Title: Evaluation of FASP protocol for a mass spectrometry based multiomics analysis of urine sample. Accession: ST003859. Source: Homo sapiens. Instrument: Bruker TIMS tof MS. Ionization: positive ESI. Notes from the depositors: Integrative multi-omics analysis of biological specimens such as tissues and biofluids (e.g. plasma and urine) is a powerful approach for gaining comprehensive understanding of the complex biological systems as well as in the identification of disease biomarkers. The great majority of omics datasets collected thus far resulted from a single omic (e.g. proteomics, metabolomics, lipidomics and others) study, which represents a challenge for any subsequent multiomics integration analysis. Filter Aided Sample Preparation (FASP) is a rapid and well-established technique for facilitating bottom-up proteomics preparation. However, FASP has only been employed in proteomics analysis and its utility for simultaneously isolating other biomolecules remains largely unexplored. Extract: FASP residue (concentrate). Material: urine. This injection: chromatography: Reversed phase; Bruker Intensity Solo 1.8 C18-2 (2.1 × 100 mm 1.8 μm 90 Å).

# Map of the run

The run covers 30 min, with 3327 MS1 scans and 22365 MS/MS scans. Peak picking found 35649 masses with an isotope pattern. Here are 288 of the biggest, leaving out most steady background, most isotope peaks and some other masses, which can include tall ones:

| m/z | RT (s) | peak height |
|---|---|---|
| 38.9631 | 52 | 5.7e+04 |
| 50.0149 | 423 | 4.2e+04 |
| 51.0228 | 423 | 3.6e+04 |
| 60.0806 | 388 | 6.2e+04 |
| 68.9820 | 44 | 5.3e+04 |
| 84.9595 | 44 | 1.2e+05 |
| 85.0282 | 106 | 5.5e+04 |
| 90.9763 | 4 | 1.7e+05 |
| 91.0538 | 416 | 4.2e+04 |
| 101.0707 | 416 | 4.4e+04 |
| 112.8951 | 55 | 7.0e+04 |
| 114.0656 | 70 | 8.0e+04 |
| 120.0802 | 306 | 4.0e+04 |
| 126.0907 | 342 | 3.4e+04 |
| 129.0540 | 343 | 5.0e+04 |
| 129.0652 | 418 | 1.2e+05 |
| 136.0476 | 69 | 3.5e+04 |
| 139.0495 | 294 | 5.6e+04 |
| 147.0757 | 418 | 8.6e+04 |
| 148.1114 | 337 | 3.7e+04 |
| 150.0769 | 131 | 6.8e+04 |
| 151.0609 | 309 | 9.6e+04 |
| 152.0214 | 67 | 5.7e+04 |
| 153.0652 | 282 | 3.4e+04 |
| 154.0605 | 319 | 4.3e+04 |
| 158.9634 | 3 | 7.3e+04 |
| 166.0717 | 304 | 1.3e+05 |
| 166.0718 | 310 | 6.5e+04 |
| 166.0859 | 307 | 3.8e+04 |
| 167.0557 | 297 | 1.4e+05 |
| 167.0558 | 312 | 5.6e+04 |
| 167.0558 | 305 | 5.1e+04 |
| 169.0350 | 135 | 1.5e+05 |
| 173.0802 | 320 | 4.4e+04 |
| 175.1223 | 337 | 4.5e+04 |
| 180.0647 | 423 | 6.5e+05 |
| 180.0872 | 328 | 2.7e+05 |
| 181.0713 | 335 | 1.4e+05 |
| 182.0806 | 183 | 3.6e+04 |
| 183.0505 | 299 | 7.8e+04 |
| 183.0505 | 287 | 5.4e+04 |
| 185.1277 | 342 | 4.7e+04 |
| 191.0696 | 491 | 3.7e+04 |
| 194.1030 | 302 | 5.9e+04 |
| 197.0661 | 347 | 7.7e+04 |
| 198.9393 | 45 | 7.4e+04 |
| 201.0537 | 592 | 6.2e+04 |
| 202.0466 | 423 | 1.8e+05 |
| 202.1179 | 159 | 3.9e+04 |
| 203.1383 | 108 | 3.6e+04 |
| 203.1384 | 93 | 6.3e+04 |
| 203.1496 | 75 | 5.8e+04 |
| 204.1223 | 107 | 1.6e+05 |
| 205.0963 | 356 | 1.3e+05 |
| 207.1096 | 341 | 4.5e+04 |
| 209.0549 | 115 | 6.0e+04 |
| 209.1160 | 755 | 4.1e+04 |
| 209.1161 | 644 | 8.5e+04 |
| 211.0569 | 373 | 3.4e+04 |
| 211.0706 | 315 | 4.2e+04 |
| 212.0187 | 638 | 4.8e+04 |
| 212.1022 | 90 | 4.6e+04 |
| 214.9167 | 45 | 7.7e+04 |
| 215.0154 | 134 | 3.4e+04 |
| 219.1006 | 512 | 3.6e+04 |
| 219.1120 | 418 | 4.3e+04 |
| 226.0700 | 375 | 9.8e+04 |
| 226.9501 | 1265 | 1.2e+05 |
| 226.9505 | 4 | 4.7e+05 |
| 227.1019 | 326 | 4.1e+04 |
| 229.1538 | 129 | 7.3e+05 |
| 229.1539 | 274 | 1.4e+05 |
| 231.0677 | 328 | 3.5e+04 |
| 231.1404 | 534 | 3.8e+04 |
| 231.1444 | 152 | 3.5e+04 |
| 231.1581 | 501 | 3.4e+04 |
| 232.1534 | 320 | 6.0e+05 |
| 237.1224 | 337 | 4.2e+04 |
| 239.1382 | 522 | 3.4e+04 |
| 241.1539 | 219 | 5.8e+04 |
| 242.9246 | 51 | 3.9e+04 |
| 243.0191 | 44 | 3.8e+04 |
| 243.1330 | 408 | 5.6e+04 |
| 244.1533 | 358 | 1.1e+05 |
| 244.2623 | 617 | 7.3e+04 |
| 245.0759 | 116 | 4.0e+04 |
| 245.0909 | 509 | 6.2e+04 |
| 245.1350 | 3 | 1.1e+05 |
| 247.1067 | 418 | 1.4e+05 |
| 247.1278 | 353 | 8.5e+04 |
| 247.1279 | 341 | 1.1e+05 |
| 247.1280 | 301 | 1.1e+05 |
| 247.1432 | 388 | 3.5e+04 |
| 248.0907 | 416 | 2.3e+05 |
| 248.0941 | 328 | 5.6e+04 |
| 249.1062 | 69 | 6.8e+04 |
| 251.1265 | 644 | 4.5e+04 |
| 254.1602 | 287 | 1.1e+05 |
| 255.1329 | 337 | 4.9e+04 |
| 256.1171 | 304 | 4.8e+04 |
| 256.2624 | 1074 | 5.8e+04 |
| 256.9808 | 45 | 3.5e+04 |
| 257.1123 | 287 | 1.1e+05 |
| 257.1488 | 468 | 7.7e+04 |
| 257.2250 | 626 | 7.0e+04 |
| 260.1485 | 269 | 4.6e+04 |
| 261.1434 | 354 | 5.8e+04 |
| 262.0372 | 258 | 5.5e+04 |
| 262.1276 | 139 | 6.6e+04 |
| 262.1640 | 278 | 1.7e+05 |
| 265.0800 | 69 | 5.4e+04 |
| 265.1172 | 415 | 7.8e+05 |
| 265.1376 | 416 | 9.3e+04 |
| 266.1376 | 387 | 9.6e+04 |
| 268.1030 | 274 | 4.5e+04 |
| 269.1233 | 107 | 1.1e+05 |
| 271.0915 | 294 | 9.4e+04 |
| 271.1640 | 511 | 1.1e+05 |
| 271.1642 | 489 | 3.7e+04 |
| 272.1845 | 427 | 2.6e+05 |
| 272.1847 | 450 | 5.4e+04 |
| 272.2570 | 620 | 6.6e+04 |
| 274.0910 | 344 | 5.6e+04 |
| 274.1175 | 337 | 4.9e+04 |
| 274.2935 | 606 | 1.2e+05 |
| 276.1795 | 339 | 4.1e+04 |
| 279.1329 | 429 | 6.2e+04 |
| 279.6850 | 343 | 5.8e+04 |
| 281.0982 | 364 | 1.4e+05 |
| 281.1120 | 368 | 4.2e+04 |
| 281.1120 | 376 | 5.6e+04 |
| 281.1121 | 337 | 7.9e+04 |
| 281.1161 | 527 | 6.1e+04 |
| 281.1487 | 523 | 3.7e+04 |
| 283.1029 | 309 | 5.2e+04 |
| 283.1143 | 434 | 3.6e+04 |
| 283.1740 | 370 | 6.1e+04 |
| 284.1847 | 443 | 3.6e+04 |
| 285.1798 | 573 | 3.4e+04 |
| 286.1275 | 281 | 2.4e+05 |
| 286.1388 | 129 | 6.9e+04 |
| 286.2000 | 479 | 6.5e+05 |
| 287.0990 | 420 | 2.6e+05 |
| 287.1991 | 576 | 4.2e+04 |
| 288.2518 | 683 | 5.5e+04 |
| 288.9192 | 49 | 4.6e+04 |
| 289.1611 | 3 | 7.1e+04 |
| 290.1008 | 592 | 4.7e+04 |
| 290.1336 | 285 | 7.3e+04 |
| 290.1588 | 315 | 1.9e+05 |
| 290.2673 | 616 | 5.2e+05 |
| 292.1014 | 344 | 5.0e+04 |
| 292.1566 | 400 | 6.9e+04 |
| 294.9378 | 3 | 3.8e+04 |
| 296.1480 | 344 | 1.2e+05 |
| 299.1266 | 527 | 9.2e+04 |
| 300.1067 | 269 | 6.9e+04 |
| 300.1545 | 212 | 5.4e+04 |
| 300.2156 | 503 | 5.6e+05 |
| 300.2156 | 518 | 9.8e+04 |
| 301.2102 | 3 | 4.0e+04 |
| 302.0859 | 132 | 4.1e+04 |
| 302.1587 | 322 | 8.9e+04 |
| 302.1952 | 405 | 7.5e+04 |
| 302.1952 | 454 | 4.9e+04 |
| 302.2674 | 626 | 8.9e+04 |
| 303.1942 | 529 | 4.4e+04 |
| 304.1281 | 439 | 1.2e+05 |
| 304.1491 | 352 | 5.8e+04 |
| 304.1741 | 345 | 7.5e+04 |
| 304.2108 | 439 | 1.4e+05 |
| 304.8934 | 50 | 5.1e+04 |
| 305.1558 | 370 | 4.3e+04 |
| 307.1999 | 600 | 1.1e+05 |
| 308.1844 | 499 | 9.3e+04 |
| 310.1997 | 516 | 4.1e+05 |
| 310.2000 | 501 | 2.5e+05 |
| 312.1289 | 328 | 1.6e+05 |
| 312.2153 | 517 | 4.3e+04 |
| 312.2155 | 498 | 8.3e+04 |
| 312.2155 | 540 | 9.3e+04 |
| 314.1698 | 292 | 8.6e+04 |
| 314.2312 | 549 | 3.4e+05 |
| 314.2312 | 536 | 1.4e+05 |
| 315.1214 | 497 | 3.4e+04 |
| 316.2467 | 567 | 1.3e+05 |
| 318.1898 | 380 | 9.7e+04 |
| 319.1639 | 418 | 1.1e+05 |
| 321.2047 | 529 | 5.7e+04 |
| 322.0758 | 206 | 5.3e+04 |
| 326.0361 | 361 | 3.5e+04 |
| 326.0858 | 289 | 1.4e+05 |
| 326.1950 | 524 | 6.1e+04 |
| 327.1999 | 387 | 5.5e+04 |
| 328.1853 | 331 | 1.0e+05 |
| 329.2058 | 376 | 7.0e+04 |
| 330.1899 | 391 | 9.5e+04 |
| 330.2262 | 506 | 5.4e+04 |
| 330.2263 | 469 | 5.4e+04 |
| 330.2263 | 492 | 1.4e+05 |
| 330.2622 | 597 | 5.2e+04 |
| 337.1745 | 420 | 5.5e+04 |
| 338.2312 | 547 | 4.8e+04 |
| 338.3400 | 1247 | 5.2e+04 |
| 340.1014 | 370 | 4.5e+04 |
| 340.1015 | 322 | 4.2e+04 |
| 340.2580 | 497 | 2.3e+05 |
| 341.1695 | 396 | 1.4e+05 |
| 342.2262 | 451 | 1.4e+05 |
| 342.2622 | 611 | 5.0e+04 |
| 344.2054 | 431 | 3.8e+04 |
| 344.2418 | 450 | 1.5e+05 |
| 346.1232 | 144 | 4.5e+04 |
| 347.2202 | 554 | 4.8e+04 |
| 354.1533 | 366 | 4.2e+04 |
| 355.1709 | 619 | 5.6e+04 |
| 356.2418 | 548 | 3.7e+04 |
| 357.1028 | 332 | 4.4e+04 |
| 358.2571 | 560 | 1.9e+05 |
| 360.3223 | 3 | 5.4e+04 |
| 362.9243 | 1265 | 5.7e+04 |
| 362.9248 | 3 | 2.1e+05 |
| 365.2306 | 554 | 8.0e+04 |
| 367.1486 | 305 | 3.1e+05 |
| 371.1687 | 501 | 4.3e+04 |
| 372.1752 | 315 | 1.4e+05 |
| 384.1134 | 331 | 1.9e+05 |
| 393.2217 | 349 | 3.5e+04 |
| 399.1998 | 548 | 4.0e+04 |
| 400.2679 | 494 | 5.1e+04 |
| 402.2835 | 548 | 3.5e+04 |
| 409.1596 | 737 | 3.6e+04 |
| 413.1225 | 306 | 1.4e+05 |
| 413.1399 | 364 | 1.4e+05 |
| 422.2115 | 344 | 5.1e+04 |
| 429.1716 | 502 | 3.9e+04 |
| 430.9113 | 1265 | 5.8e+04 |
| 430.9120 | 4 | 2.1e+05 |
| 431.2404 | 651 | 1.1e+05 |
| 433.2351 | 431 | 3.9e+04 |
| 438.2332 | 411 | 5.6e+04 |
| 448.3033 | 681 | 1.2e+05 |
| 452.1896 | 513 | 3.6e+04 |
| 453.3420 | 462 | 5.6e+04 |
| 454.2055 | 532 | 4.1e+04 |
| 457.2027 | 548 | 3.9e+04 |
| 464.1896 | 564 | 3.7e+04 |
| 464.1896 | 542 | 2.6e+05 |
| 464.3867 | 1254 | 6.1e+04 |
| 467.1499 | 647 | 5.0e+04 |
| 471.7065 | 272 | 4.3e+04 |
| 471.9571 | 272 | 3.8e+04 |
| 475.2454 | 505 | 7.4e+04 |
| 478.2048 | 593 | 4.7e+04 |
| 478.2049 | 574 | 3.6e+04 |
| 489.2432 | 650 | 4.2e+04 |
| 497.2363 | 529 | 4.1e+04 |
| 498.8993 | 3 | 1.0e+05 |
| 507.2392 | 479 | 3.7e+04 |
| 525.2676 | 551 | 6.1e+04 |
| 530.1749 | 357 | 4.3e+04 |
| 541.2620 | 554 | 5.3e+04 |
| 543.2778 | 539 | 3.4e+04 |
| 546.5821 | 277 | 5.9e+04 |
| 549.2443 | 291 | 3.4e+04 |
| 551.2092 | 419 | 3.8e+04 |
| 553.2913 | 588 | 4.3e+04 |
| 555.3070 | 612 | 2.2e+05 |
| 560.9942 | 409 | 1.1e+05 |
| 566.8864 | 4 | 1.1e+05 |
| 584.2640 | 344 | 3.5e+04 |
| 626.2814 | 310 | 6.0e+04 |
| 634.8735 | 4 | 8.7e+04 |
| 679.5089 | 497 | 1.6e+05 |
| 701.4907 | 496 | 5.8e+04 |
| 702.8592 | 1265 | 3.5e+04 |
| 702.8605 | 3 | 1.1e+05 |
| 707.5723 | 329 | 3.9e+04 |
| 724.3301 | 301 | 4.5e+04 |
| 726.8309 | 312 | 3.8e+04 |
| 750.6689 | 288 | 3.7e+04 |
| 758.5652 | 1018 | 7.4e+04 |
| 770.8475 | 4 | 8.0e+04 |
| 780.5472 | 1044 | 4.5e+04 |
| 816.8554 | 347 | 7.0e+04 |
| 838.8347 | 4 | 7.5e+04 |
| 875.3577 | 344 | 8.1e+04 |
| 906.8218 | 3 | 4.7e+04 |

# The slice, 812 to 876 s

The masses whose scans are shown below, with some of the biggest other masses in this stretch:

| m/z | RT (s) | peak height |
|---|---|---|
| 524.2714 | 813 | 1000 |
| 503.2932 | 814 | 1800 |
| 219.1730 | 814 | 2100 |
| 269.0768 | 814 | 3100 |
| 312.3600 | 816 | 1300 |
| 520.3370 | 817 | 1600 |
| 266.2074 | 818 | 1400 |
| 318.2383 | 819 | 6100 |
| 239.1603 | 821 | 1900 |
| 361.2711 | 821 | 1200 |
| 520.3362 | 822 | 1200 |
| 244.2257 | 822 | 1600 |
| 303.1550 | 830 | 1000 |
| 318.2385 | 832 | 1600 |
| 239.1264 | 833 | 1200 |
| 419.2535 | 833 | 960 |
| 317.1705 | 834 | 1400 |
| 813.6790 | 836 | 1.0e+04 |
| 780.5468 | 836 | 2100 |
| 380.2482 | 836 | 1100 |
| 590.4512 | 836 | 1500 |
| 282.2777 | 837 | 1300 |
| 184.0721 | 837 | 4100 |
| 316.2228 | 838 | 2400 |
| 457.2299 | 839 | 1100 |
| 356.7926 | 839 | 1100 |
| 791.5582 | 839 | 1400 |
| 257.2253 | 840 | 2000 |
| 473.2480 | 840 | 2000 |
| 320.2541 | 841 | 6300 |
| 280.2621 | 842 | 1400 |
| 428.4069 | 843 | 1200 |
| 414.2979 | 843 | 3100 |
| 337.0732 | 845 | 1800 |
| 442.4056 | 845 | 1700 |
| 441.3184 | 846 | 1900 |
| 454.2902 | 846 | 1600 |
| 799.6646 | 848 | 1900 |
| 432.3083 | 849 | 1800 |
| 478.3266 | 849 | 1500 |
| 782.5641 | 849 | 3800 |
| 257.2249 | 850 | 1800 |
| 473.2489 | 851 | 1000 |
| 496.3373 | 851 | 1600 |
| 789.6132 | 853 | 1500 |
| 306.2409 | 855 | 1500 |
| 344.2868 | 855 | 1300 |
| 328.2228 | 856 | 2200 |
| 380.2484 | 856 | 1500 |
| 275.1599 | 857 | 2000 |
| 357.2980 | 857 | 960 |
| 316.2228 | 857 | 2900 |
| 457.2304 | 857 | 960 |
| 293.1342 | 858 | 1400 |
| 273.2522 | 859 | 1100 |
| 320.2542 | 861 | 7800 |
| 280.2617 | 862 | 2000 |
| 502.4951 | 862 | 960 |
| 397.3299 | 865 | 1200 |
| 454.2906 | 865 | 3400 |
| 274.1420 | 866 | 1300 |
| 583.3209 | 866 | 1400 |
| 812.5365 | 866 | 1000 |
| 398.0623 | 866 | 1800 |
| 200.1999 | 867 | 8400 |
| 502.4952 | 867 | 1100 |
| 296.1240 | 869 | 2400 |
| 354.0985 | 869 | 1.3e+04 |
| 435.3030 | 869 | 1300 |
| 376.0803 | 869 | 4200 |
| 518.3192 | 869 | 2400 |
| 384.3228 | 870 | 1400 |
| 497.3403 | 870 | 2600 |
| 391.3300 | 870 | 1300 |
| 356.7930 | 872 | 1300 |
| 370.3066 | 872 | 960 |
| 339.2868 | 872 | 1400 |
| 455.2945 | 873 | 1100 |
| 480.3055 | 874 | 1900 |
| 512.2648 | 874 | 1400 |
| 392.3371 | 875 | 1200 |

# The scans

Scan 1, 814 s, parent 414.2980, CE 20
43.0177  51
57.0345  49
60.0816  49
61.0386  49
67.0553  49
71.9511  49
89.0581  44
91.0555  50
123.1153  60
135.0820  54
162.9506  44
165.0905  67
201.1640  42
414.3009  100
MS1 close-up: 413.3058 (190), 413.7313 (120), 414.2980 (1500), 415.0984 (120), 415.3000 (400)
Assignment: Best ion formula, uncertain: C26H40NO3+. This scan alone may not settle the call.

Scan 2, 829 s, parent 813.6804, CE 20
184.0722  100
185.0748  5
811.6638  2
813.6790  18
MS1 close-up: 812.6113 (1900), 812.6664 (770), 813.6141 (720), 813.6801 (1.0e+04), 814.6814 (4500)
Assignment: Lipid: SM 42:2;O2 (C47H93N2O6P, [M+H]+).
Annotated peaks:
- 184.0722: C5H15NO4P+
- 813.6790: precursor

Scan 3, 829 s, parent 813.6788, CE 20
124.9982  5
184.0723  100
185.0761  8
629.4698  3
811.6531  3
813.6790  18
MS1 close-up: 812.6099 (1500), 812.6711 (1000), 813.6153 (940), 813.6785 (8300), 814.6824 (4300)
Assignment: Level 3: SM 42:2;O2 | C47H93N2O6P | [M+H]+.
Annotated peaks:
- 124.9982: C4HN2O3+
- 184.0723: C5H15NO4P+
- 813.6790: precursor

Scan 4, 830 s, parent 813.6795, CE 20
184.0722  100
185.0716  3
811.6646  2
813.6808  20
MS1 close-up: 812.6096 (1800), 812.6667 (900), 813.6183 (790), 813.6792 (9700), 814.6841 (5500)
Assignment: SM 42:2;O2, C47H93N2O6P, [M+H]+; sphingomyelin by its class-specific fragments.
Annotated peaks:
- 184.0722: C5H15NO4P+
- 813.6808: precursor

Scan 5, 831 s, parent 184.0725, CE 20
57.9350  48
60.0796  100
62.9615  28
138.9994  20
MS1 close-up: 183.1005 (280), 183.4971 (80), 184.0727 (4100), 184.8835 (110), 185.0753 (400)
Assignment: The ion is C5H15NO4P+. May be an in-source fragment. Confidence 0.98.
Annotated peaks:
- 60.0796: C3H10N+

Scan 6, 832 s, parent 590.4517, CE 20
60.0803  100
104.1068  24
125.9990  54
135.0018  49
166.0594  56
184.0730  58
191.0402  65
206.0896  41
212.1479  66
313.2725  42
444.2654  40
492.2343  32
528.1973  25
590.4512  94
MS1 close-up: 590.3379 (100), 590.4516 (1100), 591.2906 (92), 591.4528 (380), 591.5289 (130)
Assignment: Best ion formula, uncertain: C32H65NO6P+. This spectrum alone may not be enough to confirm it.

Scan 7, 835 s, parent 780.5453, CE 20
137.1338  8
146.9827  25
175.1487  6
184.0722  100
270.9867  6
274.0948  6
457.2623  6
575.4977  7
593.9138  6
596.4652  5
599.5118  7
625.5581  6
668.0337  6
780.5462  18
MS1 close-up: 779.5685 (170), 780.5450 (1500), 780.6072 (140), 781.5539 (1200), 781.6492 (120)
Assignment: The ion is C42H80NNaO8P+. Confidence 0.95. Class: Glycerophospholipids. This scan alone may not settle the call.
Annotated peaks:
- 146.9827: C4H4O4P+
- 575.4977: C35H68NaO4+
- 780.5462: precursor

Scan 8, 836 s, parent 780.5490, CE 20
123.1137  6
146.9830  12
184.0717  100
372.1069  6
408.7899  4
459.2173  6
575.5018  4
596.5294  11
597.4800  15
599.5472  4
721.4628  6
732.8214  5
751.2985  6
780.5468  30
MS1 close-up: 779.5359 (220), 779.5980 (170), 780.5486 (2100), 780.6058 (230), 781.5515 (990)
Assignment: The ion is C42H80NNaO8P+. Confidence 0.98. Class: Glycerophospholipids. Another ion of the same compound would help confirm this.
Annotated peaks:
- 146.9830: C4H4O4P+
- 575.5018: C37H67O4+
- 780.5468: precursor

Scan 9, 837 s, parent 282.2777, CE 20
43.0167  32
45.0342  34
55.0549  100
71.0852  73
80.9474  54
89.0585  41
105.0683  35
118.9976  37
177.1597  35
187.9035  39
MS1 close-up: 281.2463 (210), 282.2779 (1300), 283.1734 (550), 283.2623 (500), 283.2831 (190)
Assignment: Best ion formula, uncertain: C18H36NO+. May be an in-source fragment.

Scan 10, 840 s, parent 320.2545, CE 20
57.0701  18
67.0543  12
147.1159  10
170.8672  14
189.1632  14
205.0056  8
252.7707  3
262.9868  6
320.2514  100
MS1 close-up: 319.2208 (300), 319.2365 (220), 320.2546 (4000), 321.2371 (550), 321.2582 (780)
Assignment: Small ions: 67.0543 C5H7+, 57.0701 C4H9+.

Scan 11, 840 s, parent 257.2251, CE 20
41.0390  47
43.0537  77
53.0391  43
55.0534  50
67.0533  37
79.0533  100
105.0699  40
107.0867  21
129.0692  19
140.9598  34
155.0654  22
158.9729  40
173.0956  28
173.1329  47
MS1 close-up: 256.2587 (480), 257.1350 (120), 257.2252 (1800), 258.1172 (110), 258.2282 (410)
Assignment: Candidate ion formulas, none certain: C19H29+ 0.74. If C19H29+: fragments: 129.0692 C10H9+, 105.0699 C8H9+, 79.0533 C6H7+, 67.0533 C5H7+, 55.0534 C4H7+, 53.0391 C4H5+, 43.0537 C3H7+, 41.0390 C3H5+.

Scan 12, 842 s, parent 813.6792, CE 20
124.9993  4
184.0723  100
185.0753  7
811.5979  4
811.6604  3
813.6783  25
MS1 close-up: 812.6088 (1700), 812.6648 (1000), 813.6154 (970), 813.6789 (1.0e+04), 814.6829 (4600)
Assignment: SM 42:2;O2, C47H93N2O6P, [M+H]+; sphingomyelin by its class-specific fragments.
Annotated peaks:
- 184.0723: C5H15NO4P+
- 813.6783: precursor

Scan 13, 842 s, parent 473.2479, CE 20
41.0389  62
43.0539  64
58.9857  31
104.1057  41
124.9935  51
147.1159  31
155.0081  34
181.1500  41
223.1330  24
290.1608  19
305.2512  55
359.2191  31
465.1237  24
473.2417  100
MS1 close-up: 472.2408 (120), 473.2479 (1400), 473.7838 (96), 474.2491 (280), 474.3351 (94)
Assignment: Small ions: 147.1159 C11H15+, 43.0539 C3H7+, 41.0389 C3H5+.

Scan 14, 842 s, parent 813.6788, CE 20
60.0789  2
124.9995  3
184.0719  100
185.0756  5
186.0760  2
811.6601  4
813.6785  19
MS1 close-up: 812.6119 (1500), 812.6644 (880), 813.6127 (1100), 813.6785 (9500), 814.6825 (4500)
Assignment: [M+H]+ of SM 42:2;O2, C47H93N2O6P (rule-based lipid annotation).
Annotated peaks:
- 184.0719: C5H15NO4P+
- 813.6785: precursor

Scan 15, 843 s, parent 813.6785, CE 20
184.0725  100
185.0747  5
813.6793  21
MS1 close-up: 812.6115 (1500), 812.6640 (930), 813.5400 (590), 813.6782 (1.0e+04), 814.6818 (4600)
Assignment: sphingomyelin; SM 42:2;O2; C47H93N2O6P; [M+H]+.
Annotated peaks:
- 184.0725: C5H15NO4P+
- 813.6793: precursor

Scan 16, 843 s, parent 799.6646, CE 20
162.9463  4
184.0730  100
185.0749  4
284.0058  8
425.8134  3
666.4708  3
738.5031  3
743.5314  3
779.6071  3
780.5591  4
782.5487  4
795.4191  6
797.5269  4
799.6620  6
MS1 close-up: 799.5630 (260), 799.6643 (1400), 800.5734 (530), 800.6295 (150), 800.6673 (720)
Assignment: Fragments are those of a sphingomyelin. Mass fits SM 41:2;O2, C46H91N2O6P, as [M+H]+.
Annotated peaks:
- 184.0730: C5H15NO4P+
- 799.6620: precursor

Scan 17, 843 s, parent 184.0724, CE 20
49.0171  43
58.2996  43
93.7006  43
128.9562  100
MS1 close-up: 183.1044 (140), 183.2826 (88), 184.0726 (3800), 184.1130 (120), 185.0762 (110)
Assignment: Best ion formula, uncertain: C5H15NO4P+. This scan alone may not settle the call. Some main peaks are unassigned, so the spectrum may be mixed.

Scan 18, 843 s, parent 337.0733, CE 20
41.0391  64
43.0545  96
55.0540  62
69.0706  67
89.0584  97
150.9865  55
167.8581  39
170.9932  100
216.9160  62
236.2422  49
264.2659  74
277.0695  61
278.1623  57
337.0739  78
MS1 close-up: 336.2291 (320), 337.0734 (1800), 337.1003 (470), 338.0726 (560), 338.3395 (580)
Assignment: Small ions: 55.0540 C4H7+, 43.0545 C3H7+.

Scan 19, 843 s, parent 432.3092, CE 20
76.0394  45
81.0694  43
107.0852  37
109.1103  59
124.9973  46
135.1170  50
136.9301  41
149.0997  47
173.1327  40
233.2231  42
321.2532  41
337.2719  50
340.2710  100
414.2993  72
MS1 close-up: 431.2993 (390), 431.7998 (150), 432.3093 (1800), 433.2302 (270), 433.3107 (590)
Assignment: Mass differences fit H2O to 414.2993. Small ions: 107.0852 C8H11+, 81.0694 C6H9+, 76.0394 C2H6NO2+.

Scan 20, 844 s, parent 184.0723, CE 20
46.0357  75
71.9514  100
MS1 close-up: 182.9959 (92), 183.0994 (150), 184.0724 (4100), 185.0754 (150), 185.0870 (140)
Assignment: Best ion formula, uncertain: C5H15NO4P+. This scan alone may not settle the call. Some main peaks are unassigned, so the spectrum may be mixed.

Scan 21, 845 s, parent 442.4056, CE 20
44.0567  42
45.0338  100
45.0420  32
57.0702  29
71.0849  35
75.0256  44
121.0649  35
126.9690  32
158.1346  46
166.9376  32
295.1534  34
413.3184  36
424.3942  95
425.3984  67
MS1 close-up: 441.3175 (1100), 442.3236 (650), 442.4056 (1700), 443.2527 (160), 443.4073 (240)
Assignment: Mass differences fit H2O to 424.3942. Small ions: 121.0649 C8H9O+, 71.0849 C5H11+, 57.0702 C4H9+, 45.0338 C2H5O+.

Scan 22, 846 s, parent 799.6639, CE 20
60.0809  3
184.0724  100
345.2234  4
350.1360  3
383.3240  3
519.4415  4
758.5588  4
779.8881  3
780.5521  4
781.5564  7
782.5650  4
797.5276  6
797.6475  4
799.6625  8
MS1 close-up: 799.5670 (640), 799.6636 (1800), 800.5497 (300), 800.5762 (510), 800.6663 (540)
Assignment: Level 3: SM 41:2;O2 | C46H91N2O6P | [M+H]+.
Annotated peaks:
- 184.0724: C5H15NO4P+
- 799.6625: precursor

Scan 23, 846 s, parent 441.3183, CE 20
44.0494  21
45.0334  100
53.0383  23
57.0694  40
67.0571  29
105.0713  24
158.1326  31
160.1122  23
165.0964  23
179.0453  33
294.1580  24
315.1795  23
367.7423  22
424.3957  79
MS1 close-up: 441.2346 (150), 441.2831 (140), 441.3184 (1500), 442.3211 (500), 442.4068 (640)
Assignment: Small ions: 57.0694 C4H9+, 53.0383 C4H5+, 45.0334 C2H5O+, 44.0494 C2H6N+.

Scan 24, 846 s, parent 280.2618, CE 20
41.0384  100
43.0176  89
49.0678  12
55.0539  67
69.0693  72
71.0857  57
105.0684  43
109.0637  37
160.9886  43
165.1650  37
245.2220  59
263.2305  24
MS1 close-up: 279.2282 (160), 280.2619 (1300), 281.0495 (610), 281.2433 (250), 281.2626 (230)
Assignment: The ion is C18H34NO+. Confidence 0.91.
Annotated peaks:
- 41.0384: C3H5+
- 43.0176: C2H3O+
- 55.0539: C4H7+
- 69.0693: C5H9+
- 71.0857: C5H11+
- 109.0637: C7H9O+

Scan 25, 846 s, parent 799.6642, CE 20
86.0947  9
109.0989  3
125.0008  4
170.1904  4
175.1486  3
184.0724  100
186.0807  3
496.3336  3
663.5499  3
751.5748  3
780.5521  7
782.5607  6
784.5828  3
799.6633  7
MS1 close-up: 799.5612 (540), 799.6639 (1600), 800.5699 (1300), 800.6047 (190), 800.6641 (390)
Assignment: Level 3: SM 41:2;O2 | C46H91N2O6P | [M+H]+.
Annotated peaks:
- 184.0724: C5H15NO4P+
- 799.6633: precursor

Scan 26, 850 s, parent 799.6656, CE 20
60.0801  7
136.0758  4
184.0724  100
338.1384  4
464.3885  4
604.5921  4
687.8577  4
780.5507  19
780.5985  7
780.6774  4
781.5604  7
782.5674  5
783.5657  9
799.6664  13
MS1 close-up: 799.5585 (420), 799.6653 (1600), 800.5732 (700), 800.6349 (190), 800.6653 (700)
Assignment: Fragments are those of a sphingomyelin. Mass fits SM 41:2;O2, C46H91N2O6P, as [M+H]+.
Annotated peaks:
- 60.0801: C3H10N+
- 184.0724: C5H15NO4P+
- 799.6664: precursor

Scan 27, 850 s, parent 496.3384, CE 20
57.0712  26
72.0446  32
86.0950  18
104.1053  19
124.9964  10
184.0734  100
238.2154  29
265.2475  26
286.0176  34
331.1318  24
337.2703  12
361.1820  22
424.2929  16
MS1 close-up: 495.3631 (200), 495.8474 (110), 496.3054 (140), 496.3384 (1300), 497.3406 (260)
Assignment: LPC 16:0, C24H50NO7P, [M+H]+; lysophosphatidylcholine by its class-specific fragments.
Annotated peaks:
- 72.0446: C3H6NO+
- 184.0734: C5H15NO4P+
- 238.2154: C15H28NO+

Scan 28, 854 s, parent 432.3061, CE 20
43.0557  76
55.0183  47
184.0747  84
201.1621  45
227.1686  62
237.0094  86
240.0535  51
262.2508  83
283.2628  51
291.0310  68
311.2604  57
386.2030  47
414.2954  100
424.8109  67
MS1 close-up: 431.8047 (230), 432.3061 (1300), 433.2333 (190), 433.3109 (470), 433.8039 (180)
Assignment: Mass differences fit H2O to 414.2954. Small ions: 55.0183 C3H3O+.

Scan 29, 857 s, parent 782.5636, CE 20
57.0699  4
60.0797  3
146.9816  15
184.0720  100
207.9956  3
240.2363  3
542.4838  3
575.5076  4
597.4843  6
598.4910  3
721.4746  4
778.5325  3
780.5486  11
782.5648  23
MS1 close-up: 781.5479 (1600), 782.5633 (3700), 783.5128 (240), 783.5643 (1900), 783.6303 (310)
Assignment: Best ion formula, uncertain: C44H81NO8P+. Confidence 0.70. Class: Glycerophospholipids.
Annotated peaks:
- 184.0720: C5H15NO4P+
- 782.5648: precursor

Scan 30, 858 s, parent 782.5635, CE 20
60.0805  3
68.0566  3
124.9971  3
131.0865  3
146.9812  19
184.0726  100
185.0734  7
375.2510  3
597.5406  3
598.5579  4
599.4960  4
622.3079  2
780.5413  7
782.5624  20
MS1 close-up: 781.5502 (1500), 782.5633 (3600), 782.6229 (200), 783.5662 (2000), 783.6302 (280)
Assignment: Best ion formula, uncertain: C44H81NO8P+. Confidence 0.70. Class: Glycerophospholipids.
Annotated peaks:
- 184.0726: C5H15NO4P+
- 782.5624: precursor

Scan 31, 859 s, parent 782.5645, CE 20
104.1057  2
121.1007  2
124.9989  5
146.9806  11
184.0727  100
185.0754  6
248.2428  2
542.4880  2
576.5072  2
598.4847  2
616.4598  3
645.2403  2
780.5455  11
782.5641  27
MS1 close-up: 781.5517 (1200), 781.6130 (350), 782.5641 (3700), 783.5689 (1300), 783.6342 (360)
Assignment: Best ion formula, uncertain: C44H81NO8P+. Confidence 0.70. Class: Glycerophospholipids.
Annotated peaks:
- 124.9989: C2H6O4P+
- 184.0727: C5H15NO4P+
- 782.5641: precursor

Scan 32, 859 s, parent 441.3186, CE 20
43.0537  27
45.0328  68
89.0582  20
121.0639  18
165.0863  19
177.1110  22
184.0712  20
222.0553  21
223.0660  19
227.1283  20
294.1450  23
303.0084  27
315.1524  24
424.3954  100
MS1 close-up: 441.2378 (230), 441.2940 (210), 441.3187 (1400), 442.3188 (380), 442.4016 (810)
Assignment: Best ion formula, uncertain: C25H45O6+. This spectrum alone may not be enough to confirm it. Some main peaks are unassigned, so the spectrum may be mixed.

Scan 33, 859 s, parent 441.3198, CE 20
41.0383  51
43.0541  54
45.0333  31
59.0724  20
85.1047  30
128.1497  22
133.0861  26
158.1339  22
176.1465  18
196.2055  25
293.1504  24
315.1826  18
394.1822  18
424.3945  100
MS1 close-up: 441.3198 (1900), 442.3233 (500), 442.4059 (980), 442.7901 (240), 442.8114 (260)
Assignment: Small ions: 45.0333 C2H5O+, 43.0541 C3H7+, 41.0383 C3H5+.

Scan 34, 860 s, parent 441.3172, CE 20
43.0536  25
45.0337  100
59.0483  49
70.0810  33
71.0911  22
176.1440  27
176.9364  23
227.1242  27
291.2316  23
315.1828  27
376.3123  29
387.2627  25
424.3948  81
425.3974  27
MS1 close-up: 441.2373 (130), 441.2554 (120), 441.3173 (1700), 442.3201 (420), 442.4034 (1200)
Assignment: Small ions: 59.0483 C3H7O+, 45.0337 C2H5O+, 43.0536 C3H7+.

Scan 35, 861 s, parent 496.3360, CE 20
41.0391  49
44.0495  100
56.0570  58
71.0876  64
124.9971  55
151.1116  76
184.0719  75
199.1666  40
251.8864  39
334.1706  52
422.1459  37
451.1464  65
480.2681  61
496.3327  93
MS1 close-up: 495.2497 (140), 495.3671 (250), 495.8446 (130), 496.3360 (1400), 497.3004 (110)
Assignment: Small ions: 151.1116 C10H15O+, 44.0495 C2H6N+.

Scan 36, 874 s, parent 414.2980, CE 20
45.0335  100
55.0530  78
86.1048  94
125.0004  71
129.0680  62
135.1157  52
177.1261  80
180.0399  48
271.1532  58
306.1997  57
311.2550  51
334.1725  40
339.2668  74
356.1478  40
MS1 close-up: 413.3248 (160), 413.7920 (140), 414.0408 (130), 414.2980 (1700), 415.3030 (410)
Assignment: Mass differences fit C2H5NO2 to 339.2668. Small ions: 135.1157 C10H15+, 45.0335 C2H5O+.

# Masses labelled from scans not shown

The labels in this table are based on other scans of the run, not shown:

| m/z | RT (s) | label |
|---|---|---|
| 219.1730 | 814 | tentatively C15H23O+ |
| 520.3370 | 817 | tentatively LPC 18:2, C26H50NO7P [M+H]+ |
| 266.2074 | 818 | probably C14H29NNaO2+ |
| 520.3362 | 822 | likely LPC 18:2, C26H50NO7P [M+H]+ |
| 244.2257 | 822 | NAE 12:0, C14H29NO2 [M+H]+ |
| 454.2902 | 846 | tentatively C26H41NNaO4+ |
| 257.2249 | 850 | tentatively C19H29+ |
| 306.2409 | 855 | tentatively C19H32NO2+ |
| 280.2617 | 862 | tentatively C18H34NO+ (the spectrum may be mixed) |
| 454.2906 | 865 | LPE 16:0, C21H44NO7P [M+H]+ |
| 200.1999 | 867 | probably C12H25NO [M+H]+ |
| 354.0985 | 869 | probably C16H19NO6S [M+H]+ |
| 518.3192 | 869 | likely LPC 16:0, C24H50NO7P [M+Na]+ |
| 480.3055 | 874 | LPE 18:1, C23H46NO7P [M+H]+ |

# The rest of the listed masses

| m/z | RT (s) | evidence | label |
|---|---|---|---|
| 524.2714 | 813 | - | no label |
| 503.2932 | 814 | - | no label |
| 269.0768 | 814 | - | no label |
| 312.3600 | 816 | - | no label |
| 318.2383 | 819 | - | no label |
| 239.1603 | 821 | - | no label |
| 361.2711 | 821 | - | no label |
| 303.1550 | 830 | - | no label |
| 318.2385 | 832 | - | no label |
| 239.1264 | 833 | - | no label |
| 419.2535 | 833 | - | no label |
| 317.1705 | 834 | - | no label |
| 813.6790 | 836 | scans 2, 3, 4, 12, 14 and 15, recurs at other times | SM 42:2;O2, C47H93N2O6P [M+H]+ (perhaps background, or a peak's tail) |
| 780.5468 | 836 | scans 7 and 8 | probably C42H80NNaO8P+ |
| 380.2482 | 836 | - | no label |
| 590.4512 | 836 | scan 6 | tentatively C32H65NO6P+ |
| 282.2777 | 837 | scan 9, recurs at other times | tentatively C18H36NO+ (perhaps background, or a peak's tail) |
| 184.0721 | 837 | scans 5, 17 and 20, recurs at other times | probably C5H15NO4P+ (perhaps background, or a peak's tail) |
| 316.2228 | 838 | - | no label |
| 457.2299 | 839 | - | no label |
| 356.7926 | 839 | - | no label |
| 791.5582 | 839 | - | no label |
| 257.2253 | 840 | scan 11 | no label |
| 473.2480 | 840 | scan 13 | no label |
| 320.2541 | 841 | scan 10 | no label |
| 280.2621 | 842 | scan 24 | C18H34NO+ |
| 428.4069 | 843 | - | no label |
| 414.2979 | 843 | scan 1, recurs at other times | tentatively C26H40NO3+ (perhaps background, or a peak's tail) |
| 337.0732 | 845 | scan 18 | no label |
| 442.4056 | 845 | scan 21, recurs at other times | no label (perhaps background, or a peak's tail) |
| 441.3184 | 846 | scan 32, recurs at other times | tentatively C25H45O6+ (the spectrum may be mixed) (perhaps background, or a peak's tail) |
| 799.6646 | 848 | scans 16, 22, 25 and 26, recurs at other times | SM 41:2;O2, C46H91N2O6P [M+H]+ (perhaps background, or a peak's tail) |
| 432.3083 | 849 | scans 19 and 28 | no label |
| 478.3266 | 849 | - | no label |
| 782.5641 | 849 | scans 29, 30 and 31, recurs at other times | tentatively C44H81NO8P+ (perhaps background, or a peak's tail) |
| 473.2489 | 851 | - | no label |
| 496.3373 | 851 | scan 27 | LPC 16:0, C24H50NO7P [M+H]+ |
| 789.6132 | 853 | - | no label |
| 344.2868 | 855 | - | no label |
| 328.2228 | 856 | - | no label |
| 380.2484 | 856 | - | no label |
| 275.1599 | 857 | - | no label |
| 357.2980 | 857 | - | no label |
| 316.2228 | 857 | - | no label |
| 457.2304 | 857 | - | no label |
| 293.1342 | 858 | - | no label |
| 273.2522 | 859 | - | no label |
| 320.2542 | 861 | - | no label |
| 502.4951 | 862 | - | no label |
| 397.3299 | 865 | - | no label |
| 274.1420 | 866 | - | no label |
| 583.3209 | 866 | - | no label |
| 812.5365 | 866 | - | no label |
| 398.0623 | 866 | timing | probably [M+2Na-H]+ of the molecule that gives 354.0985 (C16H19NO6S) |
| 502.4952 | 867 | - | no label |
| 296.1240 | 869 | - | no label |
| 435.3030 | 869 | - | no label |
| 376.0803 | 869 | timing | probably [M+Na]+ of the molecule that gives 354.0985 (C16H19NO6S) |
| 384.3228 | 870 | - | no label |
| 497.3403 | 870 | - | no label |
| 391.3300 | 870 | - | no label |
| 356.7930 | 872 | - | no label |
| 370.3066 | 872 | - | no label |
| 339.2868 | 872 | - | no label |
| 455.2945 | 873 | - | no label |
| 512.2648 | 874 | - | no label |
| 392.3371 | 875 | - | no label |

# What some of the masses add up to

- At 869 s, 3 masses probably come from one molecule, C16H19NO6S: 354.0985 [M+H]+, 376.0803 [M+Na]+ and 398.0623 [M+2Na-H]+.